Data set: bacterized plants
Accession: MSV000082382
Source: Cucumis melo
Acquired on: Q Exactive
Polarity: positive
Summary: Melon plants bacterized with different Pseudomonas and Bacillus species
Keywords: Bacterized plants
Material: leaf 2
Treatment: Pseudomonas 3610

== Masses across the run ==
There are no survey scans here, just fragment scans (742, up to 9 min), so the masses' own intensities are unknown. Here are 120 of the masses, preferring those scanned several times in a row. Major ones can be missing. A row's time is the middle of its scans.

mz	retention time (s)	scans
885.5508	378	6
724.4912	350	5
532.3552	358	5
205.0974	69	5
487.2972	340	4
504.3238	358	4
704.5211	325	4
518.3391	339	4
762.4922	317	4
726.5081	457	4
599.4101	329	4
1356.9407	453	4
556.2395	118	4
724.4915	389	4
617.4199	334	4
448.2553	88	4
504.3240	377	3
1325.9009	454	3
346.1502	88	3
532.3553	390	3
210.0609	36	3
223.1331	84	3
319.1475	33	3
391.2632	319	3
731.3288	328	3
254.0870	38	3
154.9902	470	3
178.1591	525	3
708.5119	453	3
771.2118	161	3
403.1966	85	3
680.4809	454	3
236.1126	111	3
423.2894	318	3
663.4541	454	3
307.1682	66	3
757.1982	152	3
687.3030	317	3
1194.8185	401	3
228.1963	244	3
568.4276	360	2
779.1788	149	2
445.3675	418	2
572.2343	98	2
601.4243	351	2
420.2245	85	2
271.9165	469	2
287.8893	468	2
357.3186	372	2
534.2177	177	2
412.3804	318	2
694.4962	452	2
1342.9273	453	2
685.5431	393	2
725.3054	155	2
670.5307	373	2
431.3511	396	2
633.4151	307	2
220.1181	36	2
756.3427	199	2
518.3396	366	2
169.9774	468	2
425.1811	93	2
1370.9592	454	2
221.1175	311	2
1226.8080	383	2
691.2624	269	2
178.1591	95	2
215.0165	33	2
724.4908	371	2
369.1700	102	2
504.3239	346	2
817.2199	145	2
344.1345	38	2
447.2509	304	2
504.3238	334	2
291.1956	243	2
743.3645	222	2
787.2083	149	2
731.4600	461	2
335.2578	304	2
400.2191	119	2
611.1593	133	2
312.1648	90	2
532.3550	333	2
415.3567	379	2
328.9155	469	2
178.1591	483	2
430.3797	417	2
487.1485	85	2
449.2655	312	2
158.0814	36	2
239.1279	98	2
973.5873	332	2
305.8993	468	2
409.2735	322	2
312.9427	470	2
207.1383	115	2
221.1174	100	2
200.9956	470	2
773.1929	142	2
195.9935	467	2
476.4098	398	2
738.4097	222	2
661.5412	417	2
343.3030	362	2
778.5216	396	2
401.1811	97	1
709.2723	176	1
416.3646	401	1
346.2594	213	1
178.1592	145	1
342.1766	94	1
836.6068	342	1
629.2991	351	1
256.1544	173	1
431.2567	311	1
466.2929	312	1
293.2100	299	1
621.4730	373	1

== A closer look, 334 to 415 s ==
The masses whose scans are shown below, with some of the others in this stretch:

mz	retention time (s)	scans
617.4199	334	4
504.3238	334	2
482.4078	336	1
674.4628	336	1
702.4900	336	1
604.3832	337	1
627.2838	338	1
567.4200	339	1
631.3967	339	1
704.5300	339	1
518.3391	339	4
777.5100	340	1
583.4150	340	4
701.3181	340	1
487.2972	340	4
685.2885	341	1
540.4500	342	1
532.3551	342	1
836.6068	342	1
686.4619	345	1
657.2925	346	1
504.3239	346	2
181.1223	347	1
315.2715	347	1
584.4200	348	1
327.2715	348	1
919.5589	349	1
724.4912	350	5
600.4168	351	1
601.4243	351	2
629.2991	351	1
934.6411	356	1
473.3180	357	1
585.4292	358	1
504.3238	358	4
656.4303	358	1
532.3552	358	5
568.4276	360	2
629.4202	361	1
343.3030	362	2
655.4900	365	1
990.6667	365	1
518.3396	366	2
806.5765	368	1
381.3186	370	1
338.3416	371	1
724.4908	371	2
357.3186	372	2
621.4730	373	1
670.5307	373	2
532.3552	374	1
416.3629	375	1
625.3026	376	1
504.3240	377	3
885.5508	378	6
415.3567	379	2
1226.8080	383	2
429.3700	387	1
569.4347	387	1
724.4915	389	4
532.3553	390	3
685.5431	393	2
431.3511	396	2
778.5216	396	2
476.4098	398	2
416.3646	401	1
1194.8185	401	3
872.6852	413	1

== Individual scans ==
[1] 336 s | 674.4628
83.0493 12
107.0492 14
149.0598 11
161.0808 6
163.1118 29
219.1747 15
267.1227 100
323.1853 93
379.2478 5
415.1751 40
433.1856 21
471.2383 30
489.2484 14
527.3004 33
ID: Likely CC(C)(C)c1cc(CCC(=O)OCC(CO)(CO)COC(=O)CCc2cc(C(C)(C)C)c(O)c(C(C)(C)C)c2)cc(C(C)(C)C)c1O (C39H60O8, [M+NH4]+). Confidence 0.77.
Fragment ions: 489.2484: C27H37O8+ (C12H27N lost) | 433.1856: C23H29O8+ | 379.2478: C22H35O5+ | 323.1853: C18H27O5+ | 267.1227: C14H19O5+ | 219.1747: C15H23O+ (piece *Cc1cc(C(C)(C)C)c(O)c(C(C)(C)C)c1) | 163.1118: C11H15O+ | 161.0808: C7H13O4+ | 149.0598: C9H9O2+ | 107.0492: C7H7O+ hydroxybenzyl | 83.0493: C5H7O+
Structure candidates for C39H60O8 [M+NH4]+, most likely first: CC(C)(C)c1cc(CCC(=O)OCC(CO)(CO)COC(=O)CCc2cc(C(C)(C)C)c(O)c(C(C)(C)C)c2)cc(C(C)(C)C)c1O, p=0.77 | other, p=0.23

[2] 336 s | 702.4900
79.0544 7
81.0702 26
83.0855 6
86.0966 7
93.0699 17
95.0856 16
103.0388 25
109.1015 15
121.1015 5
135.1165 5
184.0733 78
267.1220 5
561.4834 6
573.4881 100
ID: Small ions: 121.1015 C9H13+, 109.1015 C8H13+, 103.0388 C4H7O3+, 95.0856 C7H11+, 93.0699 C7H9+, 86.0966 C5H12N+, 83.0855 C6H11+, 81.0702 C6H9+, 79.0544 C6H7+. Formula: undetermined. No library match.

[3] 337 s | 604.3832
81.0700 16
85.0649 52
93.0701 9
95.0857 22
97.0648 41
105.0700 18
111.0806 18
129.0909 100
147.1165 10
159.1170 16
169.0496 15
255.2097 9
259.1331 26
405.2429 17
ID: [M+NH4]+ of C34H50O8; best candidate, uncertain: Tetronomycin, C=C1OC(=O)C(C(=O)C(C)C2C(C)CCCC2C=C(CO)C2OC(C=CCC3CCC(C(C)OC)O3)CCC2C)=C1O. Confidence 0.64.
Fragment ions: 259.1331: C16H19O3+ | 255.2097: C19H27+ | 169.0496: C8H9O4+ | 159.1170: C12H15+ | 147.1165: C11H15+ | 129.0909: C7H13O2+ | 111.0806: C7H11O+ | 105.0700: C8H9+ | 97.0648: C6H9O+ | 95.0857: C7H11+ | 93.0701: C7H9+ | 85.0649: C5H9O+ | 81.0700: C6H9+
Structure candidates for C34H50O8 [M+NH4]+, most likely first: Tetronomycin, C=C1OC(=O)C(C(=O)C(C)C2C(C)CCCC2C=C(CO)C2OC(C=CCC3CCC(C(C)OC)O3)CCC2C)=C1O, p=0.64 | other, p=0.36

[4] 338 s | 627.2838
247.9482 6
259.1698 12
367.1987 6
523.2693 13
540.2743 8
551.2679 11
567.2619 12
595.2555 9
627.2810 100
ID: Ion C35H39N4O7+, likely [M+H]+ of C35H38N4O7; structure open. This scan alone may not settle the call. Confidence 0.79.
Fragment ions: 627.2810: C35H39N4O7+ (precursor) | 595.2555: C34H35N4O6+ (CH4O lost) | 567.2619: C33H35N4O5+ (C2H4O2 lost) | 540.2743: C34H38NO5+ (CHN3O2 lost) | 367.1987: C17H27N4O5+ | 259.1698: C17H23O2+
Structure candidates for C35H38N4O7 [M+H]+, most likely first: CCC1c2cc3[nH]c4c(c3C)C(=O)C(O)(C(=O)OC)c4c3nc(cc4[nH]c(cc(n2)C1C)c(C(C)=O)c4C)C(C)C3CCC(=O)O, p=0.31 | other, p=0.69

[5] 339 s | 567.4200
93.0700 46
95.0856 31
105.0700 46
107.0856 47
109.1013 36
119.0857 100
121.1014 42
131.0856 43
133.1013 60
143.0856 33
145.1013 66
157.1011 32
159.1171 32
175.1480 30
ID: Ion C40H55O2+, likely [M+H]+ of C40H54O2; structure open. Confidence 0.85.
Fragment ions: 175.1480: C13H19+ | 159.1171: C12H15+ | 157.1011: C12H13+ | 145.1013: C11H13+ | 143.0856: C11H11+ | 133.1013: C10H13+ | 131.0856: C10H11+ | 121.1014: C9H13+ | 119.0857: C9H11+ | 109.1013: C8H13+ | 107.0856: C8H11+ | 105.0700: C8H9+ | 95.0856: C7H11+ | 93.0700: C7H9+
Structure candidates for C40H54O2 [M+H]+, most likely first: Diatoxanthin, CC(C#CC1=C(C)CC(O)CC1(C)C)=CC=CC(C)=CC=CC=C(C)C=CC=C(C)C=CC1=C(C)CC(O)CC1(C)C, p=0.11 | other, p=0.89

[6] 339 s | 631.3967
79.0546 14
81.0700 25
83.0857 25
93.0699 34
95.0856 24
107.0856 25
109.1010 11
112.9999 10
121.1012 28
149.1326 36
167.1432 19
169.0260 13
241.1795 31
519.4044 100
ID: Small ions: 167.1432 C11H19O+, 149.1326 C11H17+, 121.1012 C9H13+, 109.1010 C8H13+, 107.0856 C8H11+, 95.0856 C7H11+, 93.0699 C7H9+, 83.0857 C6H11+, 81.0700 C6H9+, 79.0546 C6H7+. Candidate ion formulas, none certain: C33H60O9P+ 0.36; C35H55N2O8+ 0.18. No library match.

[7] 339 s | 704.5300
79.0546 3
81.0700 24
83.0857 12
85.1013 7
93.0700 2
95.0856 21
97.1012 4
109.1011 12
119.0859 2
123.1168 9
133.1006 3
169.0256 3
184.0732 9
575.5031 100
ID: Tentative composition C38H74NO10+. This spectrum alone may not be enough to confirm it. Confidence 0.61.
Fragment ions: 575.5031: C37H67O4+ | 123.1168: C9H15+ | 109.1011: C8H13+ | 97.1012: C7H13+ | 95.0856: C7H11+ | 85.1013: C6H13+ | 83.0857: C6H11+ | 81.0700: C6H9+

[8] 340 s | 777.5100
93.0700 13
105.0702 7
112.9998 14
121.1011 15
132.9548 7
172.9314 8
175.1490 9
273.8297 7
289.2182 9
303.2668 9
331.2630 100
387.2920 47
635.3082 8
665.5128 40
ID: Small ions: 121.1011 C9H13+, 105.0702 C8H9+, 93.0700 C7H9+. Formula: undetermined. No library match.

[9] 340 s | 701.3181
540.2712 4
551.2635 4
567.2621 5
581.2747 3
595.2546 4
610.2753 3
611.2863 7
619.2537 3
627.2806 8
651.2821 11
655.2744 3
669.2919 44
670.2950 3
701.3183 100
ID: Ion C38H45N4O9+, likely [M+H]+ of C38H44N4O9; structure open. Confidence 0.78.
Fragment ions: 701.3183: C38H45N4O9+ (precursor) | 669.2919: C37H41N4O8+ (CH4O lost) | 655.2744: C36H39N4O8+ (C2H6O lost) | 651.2821: C37H39N4O7+ | 627.2806: C35H39N4O7+ (C3H6O2 lost) | 619.2537: C36H35N4O6+ | 611.2863: C35H39N4O6+ (C3H6O3 lost) | 610.2753: C32H40N3O9+ (C6H5N lost) | 595.2546: C34H35N4O6+ (C4H10O3 lost) | 567.2621: C33H35N4O5+ (C5H10O4 lost) | 540.2712: C29H38N3O7+ (C9H7NO2 lost)
Structure candidates for C38H44N4O9 [M+H]+, most likely first: COC(=O)CCc1c(C)c2cc3nc(cc4nc(cc5[nH]c(cc1[nH]2)c(CCC(=O)OC)c5C)C(C)(CC(=O)OC)C4=O)C(C)(CC(=O)OC)C3, p=0.15 | COC(=O)CCC1=C(CC(=O)OC)c2cc3[nH]c(cc4nc(cc5[nH]c(cc1n2)c(CCC(=O)OC)c5CC(=O)OC)C(C)(C)C4O)c(C)c3C, p=0.09 | other, p=0.76

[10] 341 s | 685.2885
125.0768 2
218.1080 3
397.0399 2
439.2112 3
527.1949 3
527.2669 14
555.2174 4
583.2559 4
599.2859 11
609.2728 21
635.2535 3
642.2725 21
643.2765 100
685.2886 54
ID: Precursor loses C2H2O to 643.2765, C3H2O3 to 599.2859. Formula: undetermined. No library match.

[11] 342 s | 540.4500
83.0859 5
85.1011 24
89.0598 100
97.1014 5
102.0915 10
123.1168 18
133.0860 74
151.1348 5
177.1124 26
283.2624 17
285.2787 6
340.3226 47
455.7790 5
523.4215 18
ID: Tentatively CCCCCCCCCCCCCCOCCOCCOCCOCCOCCOCCOCCO or a related isomer (C28H58O8, [M+NH4]+). Confidence 0.54.
Fragment ions: 523.4215: C28H59O8+ (NH3 lost) | 285.2787: C18H37O2+ | 283.2624: C18H35O2+ | 123.1168: C9H15+ | 97.1014: C7H13+ | 85.1011: C6H13+ | 83.0859: C6H11+

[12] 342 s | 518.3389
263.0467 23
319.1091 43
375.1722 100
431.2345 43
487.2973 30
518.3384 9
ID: Precursor loses CH5N to 487.2973. Candidate ion formulas, none certain: C30H49NO4P+ 0.30. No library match.

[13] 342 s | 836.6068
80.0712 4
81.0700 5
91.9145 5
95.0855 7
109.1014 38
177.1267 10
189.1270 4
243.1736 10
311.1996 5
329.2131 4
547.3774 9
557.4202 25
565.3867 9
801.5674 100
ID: Ion C51H82NO8+, likely [M+NH4]+ of C51H78O8; structure open. Confidence 0.76.
Fragment ions: 801.5674: C51H77O7+ (H2O + NH3 lost) | 565.3867: C36H53O5+ | 557.4202: C35H57O5+ | 547.3774: C36H51O4+ | 311.1996: C21H27O2+ | 243.1736: C17H23O+ | 189.1270: C13H17O+ | 177.1267: C12H17O+ | 109.1014: C8H13+ | 95.0855: C7H11+ | 81.0700: C6H9+

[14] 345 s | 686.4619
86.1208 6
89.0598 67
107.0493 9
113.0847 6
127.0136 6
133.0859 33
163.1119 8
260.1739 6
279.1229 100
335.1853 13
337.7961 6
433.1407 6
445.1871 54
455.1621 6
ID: Ion C40H64NO8+, likely [M+NH4]+ of C40H60O8; structure open. Confidence 0.87. Class: Benzene and substituted derivatives. This scan alone may not settle the call.
Fragment ions: 445.1871: C24H29O8+ | 335.1853: C19H27O5+ | 279.1229: C15H19O5+ | 163.1119: C11H15O+ | 107.0493: C7H7O+
Structure candidates for C40H60O8 [M+NH4]+, most likely first: CC(C)(C)c1cc(CCC(=O)OCC2(COC(=O)CCc3cc(C(C)(C)C)c(O)c(C(C)(C)C)c3)COCOC2)cc(C(C)(C)C)c1O (in silico), p=0.15 | CC(COC=O)(COC(=O)CCc1cc(C(C)(C)C)c(O)c(C(C)(C)C)c1)COC(=O)CCc1cc(C(C)(C)C)c(O)c(C(C)(C)C)c1, p=0.04 | other, p=0.81

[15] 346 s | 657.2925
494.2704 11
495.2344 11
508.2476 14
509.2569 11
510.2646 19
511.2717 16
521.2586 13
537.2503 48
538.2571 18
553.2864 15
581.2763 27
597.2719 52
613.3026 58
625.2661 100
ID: Ion C36H41N4O8+, likely [M+H]+ of C36H40N4O8; structure open. Confidence 0.93.
Fragment ions: 625.2661: C35H37N4O7+ (CH4O lost) | 613.3026: C35H41N4O6+ (CO2 lost) | 597.2719: C34H37N4O6+ (C2H4O2 lost) | 581.2763: C34H37N4O5+ (C2H4O3 lost) | 511.2717: C31H35N4O3+ (C5H6O5 lost) | 510.2646: C33H36NO4+ (C3H5N3O4 lost) | 508.2476: C33H34NO4+ (C3H7N3O4 lost) | 495.2344: C27H33N3O6+• | 494.2704: C33H36NO3+ (C3H5N3O5 lost)

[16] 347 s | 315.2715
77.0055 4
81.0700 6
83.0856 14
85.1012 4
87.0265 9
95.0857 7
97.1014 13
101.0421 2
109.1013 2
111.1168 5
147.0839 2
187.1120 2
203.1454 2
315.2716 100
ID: Ion C19H39OS+, likely [M+H]+ of C19H38OS; structure open. Confidence 0.76.
Fragment ions: 315.2716: C19H39OS+ (precursor) | 147.0839: C7H15OS+ (C12H24 lost) | 111.1168: C8H15+ | 109.1013: C8H13+ | 101.0421: C5H9S+ | 97.1014: C7H13+ | 95.0857: C7H11+ | 87.0265: C4H7S+ | 85.1012: C6H13+ | 83.0856: C6H11+ | 81.0700: C6H9+ | 77.0055: C2H5OS+

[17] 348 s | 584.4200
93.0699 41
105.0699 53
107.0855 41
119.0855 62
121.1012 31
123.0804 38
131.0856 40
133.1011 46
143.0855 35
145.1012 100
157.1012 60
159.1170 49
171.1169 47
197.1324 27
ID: Small ions: 171.1169 C13H15+, 159.1170 C12H15+, 157.1012 C12H13+, 145.1012 C11H13+, 143.0855 C11H11+, 133.1011 C10H13+, 131.0856 C10H11+, 123.0804 C8H11O+, 121.1012 C9H13+, 119.0855 C9H11+, 107.0855 C8H11+, 105.0699 C8H9+, 93.0699 C7H9+. Formula: undetermined. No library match.

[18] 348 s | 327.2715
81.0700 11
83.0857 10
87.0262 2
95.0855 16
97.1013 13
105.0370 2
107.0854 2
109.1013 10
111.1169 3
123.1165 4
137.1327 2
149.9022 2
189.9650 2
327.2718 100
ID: Tentative composition C20H39OS+. Confidence 0.59.
Fragment ions: 327.2718: C20H39OS+ (precursor) | 137.1327: C10H17+ (C10H22OS lost) | 123.1165: C9H15+ | 111.1169: C8H15+ | 109.1013: C8H13+ | 107.0854: C8H11+ | 105.0370: C4H9OS+ | 97.1013: C7H13+ | 95.0855: C7H11+ | 87.0262: C4H7S+ | 83.0857: C6H11+ | 81.0700: C6H9+

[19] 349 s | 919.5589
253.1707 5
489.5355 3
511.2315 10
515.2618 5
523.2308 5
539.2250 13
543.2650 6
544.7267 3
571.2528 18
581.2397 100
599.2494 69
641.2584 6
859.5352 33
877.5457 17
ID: Tentative composition C55H75N4O8+. Confidence 0.63.
Fragment ions: 877.5457: C53H73N4O7+ (C2H2O lost) | 859.5352: C53H71N4O6+ (C2H4O2 lost) | 641.2584: C35H37N4O8+ | 599.2494: C33H35N4O7+ | 581.2397: C33H33N4O6+ | 571.2528: C32H35N4O6+ | 543.2650: C36H35N2O3+ | 539.2250: C28H33N3O8+• | 253.1707: C17H21N2+

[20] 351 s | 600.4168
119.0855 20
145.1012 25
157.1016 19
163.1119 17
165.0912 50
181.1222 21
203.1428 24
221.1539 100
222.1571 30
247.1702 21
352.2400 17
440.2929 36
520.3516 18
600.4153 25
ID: Small ions: 163.1119 C11H15O+, 157.1016 C12H13+, 145.1012 C11H13+, 119.0855 C9H11+. Formula: undetermined. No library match.

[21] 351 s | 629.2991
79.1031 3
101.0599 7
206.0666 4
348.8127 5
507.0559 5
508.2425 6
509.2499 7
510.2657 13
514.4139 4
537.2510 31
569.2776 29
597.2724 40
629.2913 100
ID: Precursor loses CH4O to 597.2724, C2H4O2 to 569.2776. Small ions: 101.0599 C5H9O2+. Formula: undetermined. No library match.

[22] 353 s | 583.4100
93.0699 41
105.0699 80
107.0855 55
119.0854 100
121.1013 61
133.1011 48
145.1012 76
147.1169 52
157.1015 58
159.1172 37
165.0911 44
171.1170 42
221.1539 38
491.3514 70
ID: Small ions: 171.1170 C13H15+, 159.1172 C12H15+, 157.1015 C12H13+, 147.1169 C11H15+, 145.1012 C11H13+, 133.1011 C10H13+, 121.1013 C9H13+, 119.0854 C9H11+, 107.0855 C8H11+, 105.0699 C8H9+, 93.0699 C7H9+. Candidate ion formulas, none certain: C35H55N2O5+ 0.49. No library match. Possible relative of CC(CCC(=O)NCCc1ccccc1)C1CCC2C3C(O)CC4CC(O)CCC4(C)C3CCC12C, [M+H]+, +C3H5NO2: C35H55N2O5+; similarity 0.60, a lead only.

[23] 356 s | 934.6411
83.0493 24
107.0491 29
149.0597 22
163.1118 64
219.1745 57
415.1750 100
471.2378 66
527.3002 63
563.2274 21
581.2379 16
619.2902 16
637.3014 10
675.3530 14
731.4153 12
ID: [M+NH4]+ of C56H84O10; best candidate, uncertain: CC(C)(C)c1cc(CCC(=O)OCC(CO)(COC(=O)CCc2cc(C(C)(C)C)c(O)c(C(C)(C)C)c2)COC(=O)CCc2cc(C(C)(C)C)c(O)c(C(C)(C)C)c2)cc(C(C)(C)C)c1O. Confidence 0.64. Class: Benzene and substituted derivatives.
Fragment ions: 637.3014: C36H45O10+ | 581.2379: C32H37O10+ | 527.3002: C31H43O7+ | 471.2378: C27H35O7+ | 415.1750: C23H27O7+ | 219.1745: C15H23O+ | 163.1118: C11H15O+ | 149.0597: C9H9O2+ | 107.0491: C7H7O+ | 83.0493: C5H7O+
Structure candidates for C56H84O10 [M+NH4]+, most likely first: CC(C)(C)c1cc(CCC(=O)OCC(CO)(COC(=O)CCc2cc(C(C)(C)C)c(O)c(C(C)(C)C)c2)COC(=O)CCc2cc(C(C)(C)C)c(O)c(C(C)(C)C)c2)cc(C(C)(C)C)c1O, p=0.64 | other, p=0.36

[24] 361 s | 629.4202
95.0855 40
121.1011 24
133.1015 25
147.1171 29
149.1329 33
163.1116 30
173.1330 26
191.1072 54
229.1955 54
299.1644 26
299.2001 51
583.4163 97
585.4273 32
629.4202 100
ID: Tentative composition C41H57O5+. Confidence 0.76.
Fragment ions: 629.4202: C41H57O5+ (precursor) | 583.4163: C40H55O3+ (CH2O2 lost) | 299.2001: C20H27O2+ | 299.1644: C19H23O3+ | 229.1955: C17H25+ | 191.1072: C12H15O2+ | 173.1330: C13H17+ | 163.1116: C11H15O+ | 149.1329: C11H17+ | 147.1171: C11H15+ | 133.1015: C10H13+ | 121.1011: C9H13+ | 95.0855: C7H11+

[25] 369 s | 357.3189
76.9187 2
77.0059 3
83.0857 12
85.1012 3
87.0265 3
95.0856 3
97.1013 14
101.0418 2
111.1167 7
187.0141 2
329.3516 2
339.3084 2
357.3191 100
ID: Tentative composition C22H45OS+. Confidence 0.59.
Fragment ions: 357.3191: C22H45OS+ (precursor) | 339.3084: C22H43S+ (H2O lost) | 111.1167: C8H15+ | 101.0418: C5H9S+ | 97.1013: C7H13+ | 95.0856: C7H11+ | 87.0265: C4H7S+ | 85.1012: C6H13+ | 83.0857: C6H11+ | 77.0059: C2H5OS+

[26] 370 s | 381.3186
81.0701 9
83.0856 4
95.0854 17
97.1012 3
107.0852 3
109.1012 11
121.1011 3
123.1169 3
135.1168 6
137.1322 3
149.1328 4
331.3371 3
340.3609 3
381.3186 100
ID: Candidate ion formulas, none certain: C24H45OS+ 0.54. If C24H45OS+: peaks explained: 331.3371 C24H43+, 149.1328 C11H17+, 137.1322 C10H17+, 135.1168 C10H15+, 123.1169 C9H15+, 121.1011 C9H13+, 109.1012 C8H13+, 107.0852 C8H11+, 97.1012 C7H13+, 95.0854 C7H11+, 83.0856 C6H11+, 81.0701 C6H9+. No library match.

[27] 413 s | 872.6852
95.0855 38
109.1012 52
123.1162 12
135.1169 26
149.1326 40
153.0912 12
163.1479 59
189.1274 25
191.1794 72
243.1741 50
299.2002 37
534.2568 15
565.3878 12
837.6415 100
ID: Small ions: 163.1479 C12H19+, 149.1326 C11H17+, 135.1169 C10H15+, 123.1162 C9H15+, 109.1012 C8H13+, 95.0855 C7H11+. Formula: undetermined. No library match.

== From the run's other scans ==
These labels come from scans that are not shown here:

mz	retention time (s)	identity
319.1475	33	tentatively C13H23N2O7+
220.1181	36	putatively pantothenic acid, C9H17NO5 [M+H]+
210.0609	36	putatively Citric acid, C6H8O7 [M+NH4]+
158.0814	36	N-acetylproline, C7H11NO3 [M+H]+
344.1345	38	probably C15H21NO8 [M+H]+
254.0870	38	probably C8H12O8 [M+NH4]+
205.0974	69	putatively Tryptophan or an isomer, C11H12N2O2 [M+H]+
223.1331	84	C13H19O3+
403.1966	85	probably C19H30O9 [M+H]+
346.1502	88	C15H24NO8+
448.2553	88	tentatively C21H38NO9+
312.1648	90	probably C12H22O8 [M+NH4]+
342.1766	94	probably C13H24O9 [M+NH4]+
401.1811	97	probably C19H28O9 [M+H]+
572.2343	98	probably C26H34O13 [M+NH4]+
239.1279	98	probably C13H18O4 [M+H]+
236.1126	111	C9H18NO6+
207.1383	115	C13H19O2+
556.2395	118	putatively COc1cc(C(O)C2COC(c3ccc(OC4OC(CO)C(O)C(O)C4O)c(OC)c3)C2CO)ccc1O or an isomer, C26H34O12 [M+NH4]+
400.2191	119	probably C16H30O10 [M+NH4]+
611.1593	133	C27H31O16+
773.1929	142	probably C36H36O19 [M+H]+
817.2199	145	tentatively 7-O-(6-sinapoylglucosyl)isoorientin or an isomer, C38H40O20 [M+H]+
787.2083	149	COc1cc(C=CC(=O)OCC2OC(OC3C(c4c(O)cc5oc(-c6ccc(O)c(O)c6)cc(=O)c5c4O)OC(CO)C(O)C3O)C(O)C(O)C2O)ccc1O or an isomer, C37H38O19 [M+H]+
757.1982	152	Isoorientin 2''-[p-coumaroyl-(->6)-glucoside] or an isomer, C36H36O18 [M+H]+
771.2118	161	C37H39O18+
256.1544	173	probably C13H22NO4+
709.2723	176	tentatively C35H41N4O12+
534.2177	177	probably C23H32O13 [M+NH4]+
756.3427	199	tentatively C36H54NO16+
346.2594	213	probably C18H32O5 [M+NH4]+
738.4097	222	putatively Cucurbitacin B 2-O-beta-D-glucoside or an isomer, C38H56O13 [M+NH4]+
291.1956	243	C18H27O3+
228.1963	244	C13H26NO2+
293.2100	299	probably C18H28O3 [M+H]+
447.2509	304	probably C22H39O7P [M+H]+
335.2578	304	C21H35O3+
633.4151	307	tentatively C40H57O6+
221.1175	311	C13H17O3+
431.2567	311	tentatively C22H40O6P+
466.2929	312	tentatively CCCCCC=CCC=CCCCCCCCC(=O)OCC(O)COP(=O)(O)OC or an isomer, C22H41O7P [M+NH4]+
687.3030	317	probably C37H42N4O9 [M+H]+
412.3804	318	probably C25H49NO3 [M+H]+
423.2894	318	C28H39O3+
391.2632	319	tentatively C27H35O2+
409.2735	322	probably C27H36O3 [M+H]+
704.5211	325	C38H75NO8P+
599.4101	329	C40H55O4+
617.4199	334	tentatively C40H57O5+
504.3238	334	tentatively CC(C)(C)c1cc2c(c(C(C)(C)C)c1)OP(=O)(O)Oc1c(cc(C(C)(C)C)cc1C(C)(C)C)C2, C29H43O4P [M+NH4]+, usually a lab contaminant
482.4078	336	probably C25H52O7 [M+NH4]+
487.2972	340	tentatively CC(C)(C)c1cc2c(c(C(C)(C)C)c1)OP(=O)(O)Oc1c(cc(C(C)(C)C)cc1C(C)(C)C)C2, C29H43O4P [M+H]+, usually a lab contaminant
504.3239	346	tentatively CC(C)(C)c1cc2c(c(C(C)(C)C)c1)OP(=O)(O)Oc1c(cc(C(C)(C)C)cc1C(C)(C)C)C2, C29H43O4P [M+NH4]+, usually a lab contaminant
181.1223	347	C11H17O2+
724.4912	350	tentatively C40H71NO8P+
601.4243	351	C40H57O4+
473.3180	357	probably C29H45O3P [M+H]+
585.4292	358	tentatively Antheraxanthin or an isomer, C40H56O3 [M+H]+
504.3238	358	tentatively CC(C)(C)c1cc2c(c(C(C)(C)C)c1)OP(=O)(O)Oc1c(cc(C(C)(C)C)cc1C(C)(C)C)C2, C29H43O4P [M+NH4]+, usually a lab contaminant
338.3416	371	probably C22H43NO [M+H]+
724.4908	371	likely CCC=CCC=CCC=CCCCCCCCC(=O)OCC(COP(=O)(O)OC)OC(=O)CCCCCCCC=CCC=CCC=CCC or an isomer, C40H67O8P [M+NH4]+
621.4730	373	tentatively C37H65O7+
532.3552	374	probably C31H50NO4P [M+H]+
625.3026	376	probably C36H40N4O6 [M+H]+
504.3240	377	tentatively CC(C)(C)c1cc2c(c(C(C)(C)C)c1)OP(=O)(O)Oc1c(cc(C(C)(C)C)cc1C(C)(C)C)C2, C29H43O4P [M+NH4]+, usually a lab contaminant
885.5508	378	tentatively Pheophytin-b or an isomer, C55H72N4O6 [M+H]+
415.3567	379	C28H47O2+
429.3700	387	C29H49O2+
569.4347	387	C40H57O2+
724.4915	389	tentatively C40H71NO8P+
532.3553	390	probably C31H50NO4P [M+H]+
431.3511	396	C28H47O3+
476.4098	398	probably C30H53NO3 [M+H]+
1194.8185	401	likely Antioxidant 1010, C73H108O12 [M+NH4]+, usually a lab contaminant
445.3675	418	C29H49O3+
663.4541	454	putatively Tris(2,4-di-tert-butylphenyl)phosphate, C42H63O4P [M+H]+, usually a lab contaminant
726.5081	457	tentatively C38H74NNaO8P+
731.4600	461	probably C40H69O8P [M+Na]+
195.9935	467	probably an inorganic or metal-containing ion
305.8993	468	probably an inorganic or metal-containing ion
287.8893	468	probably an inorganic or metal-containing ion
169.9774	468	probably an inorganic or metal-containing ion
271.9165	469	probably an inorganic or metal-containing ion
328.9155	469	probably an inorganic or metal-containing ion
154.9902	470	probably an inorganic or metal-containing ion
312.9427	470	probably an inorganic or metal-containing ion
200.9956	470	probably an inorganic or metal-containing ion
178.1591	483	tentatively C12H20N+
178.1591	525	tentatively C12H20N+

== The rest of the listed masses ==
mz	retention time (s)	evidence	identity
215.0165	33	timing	probably [M+Na]+ of the molecule that gives 210.0609 (putatively Citric acid)
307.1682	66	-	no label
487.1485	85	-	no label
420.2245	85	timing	probably [M+NH4]+ of the molecule that gives 403.1966 (C19H30O9)
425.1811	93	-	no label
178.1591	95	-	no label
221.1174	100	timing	probably [M+H-H2O]+ of the molecule that gives 239.1279 (C13H18O4)
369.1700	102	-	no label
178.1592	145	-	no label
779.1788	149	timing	probably [M+Na]+ of the molecule that gives 757.1982 (C36H36O18)
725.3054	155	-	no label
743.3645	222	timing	probably [M+Na]+ of the molecule that gives 738.4097 (putatively Cucurbitacin B 2-O-beta-D-glucoside or an isomer)
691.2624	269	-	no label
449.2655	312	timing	probably [M+H]+ of the molecule that gives 466.2929 (tentatively CCCCCC=CCC=CCCCCCCCC(=O)OCC(O)COP(=O)(O)OC or an isomer)
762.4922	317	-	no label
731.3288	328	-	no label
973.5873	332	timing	probably [2M+H]+ of the molecule that gives 504.3238 (C29H43O4P), usually a lab contaminant
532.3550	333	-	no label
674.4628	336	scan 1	likely CC(C)(C)c1cc(CCC(=O)OCC(CO)(CO)COC(=O)CCc2cc(C(C)(C)C)c(O)c(C(C)(C)C)c2)cc(C(C)(C)C)c1O, C39H60O8 [M+NH4]+, usually a lab contaminant
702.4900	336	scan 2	no label
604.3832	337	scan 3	tentatively Tetronomycin, C34H50O8 [M+NH4]+
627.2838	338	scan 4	probably C35H38N4O7 [M+H]+
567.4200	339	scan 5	probably C40H54O2 [M+H]+
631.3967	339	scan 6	no label
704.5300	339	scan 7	tentatively C38H74NO10+
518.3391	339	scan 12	no label
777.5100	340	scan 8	no label
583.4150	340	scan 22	no label
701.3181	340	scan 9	probably C38H44N4O9 [M+H]+
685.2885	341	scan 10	no label
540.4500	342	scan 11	tentatively CCCCCCCCCCCCCCOCCOCCOCCOCCOCCOCCOCCO or an isomer, C28H58O8 [M+NH4]+, usually a lab contaminant
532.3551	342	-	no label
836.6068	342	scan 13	probably C51H78O8 [M+NH4]+
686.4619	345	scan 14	probably C40H60O8 [M+NH4]+
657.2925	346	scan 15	probably C36H40N4O8 [M+H]+
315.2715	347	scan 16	probably C19H38OS [M+H]+
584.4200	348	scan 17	no label
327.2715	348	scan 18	tentatively C20H39OS+
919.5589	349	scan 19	tentatively C55H75N4O8+
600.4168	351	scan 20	no label
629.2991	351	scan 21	no label
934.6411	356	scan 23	tentatively CC(C)(C)c1cc(CCC(=O)OCC(CO)(COC(=O)CCc2cc(C(C)(C)C)c(O)c(C(C)(C)C)c2)COC(=O)CCc2cc(C(C)(C)C)c(O)c(C(C)(C)C)c2)cc(C(C)(C)C)c1O, C56H84O10 [M+NH4]+, usually a lab contaminant
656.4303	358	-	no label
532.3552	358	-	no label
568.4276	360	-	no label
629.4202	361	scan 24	tentatively C41H57O5+
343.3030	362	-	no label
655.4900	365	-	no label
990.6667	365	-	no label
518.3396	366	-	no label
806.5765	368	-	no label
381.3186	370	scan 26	no label
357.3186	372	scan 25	tentatively C22H45OS+
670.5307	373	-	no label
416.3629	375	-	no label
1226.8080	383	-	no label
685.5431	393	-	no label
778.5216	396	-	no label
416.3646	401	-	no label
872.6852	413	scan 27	no label
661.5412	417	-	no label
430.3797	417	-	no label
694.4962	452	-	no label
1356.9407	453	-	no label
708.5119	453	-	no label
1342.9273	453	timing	probably [2M+NH4]+ of the molecule that gives 663.4541 (putatively Tris(2,4-di-tert-butylphenyl)phosphate), usually a lab contaminant
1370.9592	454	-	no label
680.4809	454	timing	probably [M+NH4]+ of the molecule that gives 663.4541 (putatively Tris(2,4-di-tert-butylphenyl)phosphate), usually a lab contaminant
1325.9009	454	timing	probably [2M+H]+ of the molecule that gives 663.4541 (putatively Tris(2,4-di-tert-butylphenyl)phosphate), usually a lab contaminant

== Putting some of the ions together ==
- At 36 s, 2 masses probably come from one molecule, putatively Citric acid (C6H8O7): 210.0609 [M+NH4]+ and 215.0165 [M+Na]+.
- At 85 s, 2 masses probably come from one molecule, C19H30O9: 403.1966 [M+H]+ and 420.2245 [M+NH4]+.
- At 98 s, 2 masses probably come from one molecule, C13H18O4: 239.1279 [M+H]+ and 221.1174 [M+H-H2O]+.
- At 152 s, 2 masses probably come from one molecule, Isoorientin 2''-[p-coumaroyl-(->6)-glucoside] or an isomer (C36H36O18): 757.1982 [M+H]+ and 779.1788 [M+Na]+.
- At 222 s, 2 masses probably come from one molecule, putatively Cucurbitacin B 2-O-beta-D-glucoside or an isomer (C38H56O13): 738.4097 [M+NH4]+ and 743.3645 [M+Na]+.
- At 312 s, 2 masses probably come from one molecule, tentatively CCCCCC=CCC=CCCCCCCCC(=O)OCC(O)COP(=O)(O)OC or an isomer (C22H41O7P): 466.2929 [M+NH4]+ and 449.2655 [M+H]+.
- At 334 s, 2 masses probably come from one molecule, tentatively CC(C)(C)c1cc2c(c(C(C)(C)C)c1)OP(=O)(O)Oc1c(cc(C(C)(C)C)cc1C(C)(C)C)C2 (C29H43O4P), usually a lab contaminant: 504.3238 [M+NH4]+ and 973.5873 [2M+H]+.
- At 454 s, 4 masses probably come from one molecule, putatively Tris(2,4-di-tert-butylphenyl)phosphate (C42H63O4P), usually a lab contaminant: 663.4541 [M+H]+, 680.4809 [M+NH4]+, 1325.9009 [2M+H]+ and 1342.9273 [2M+NH4]+.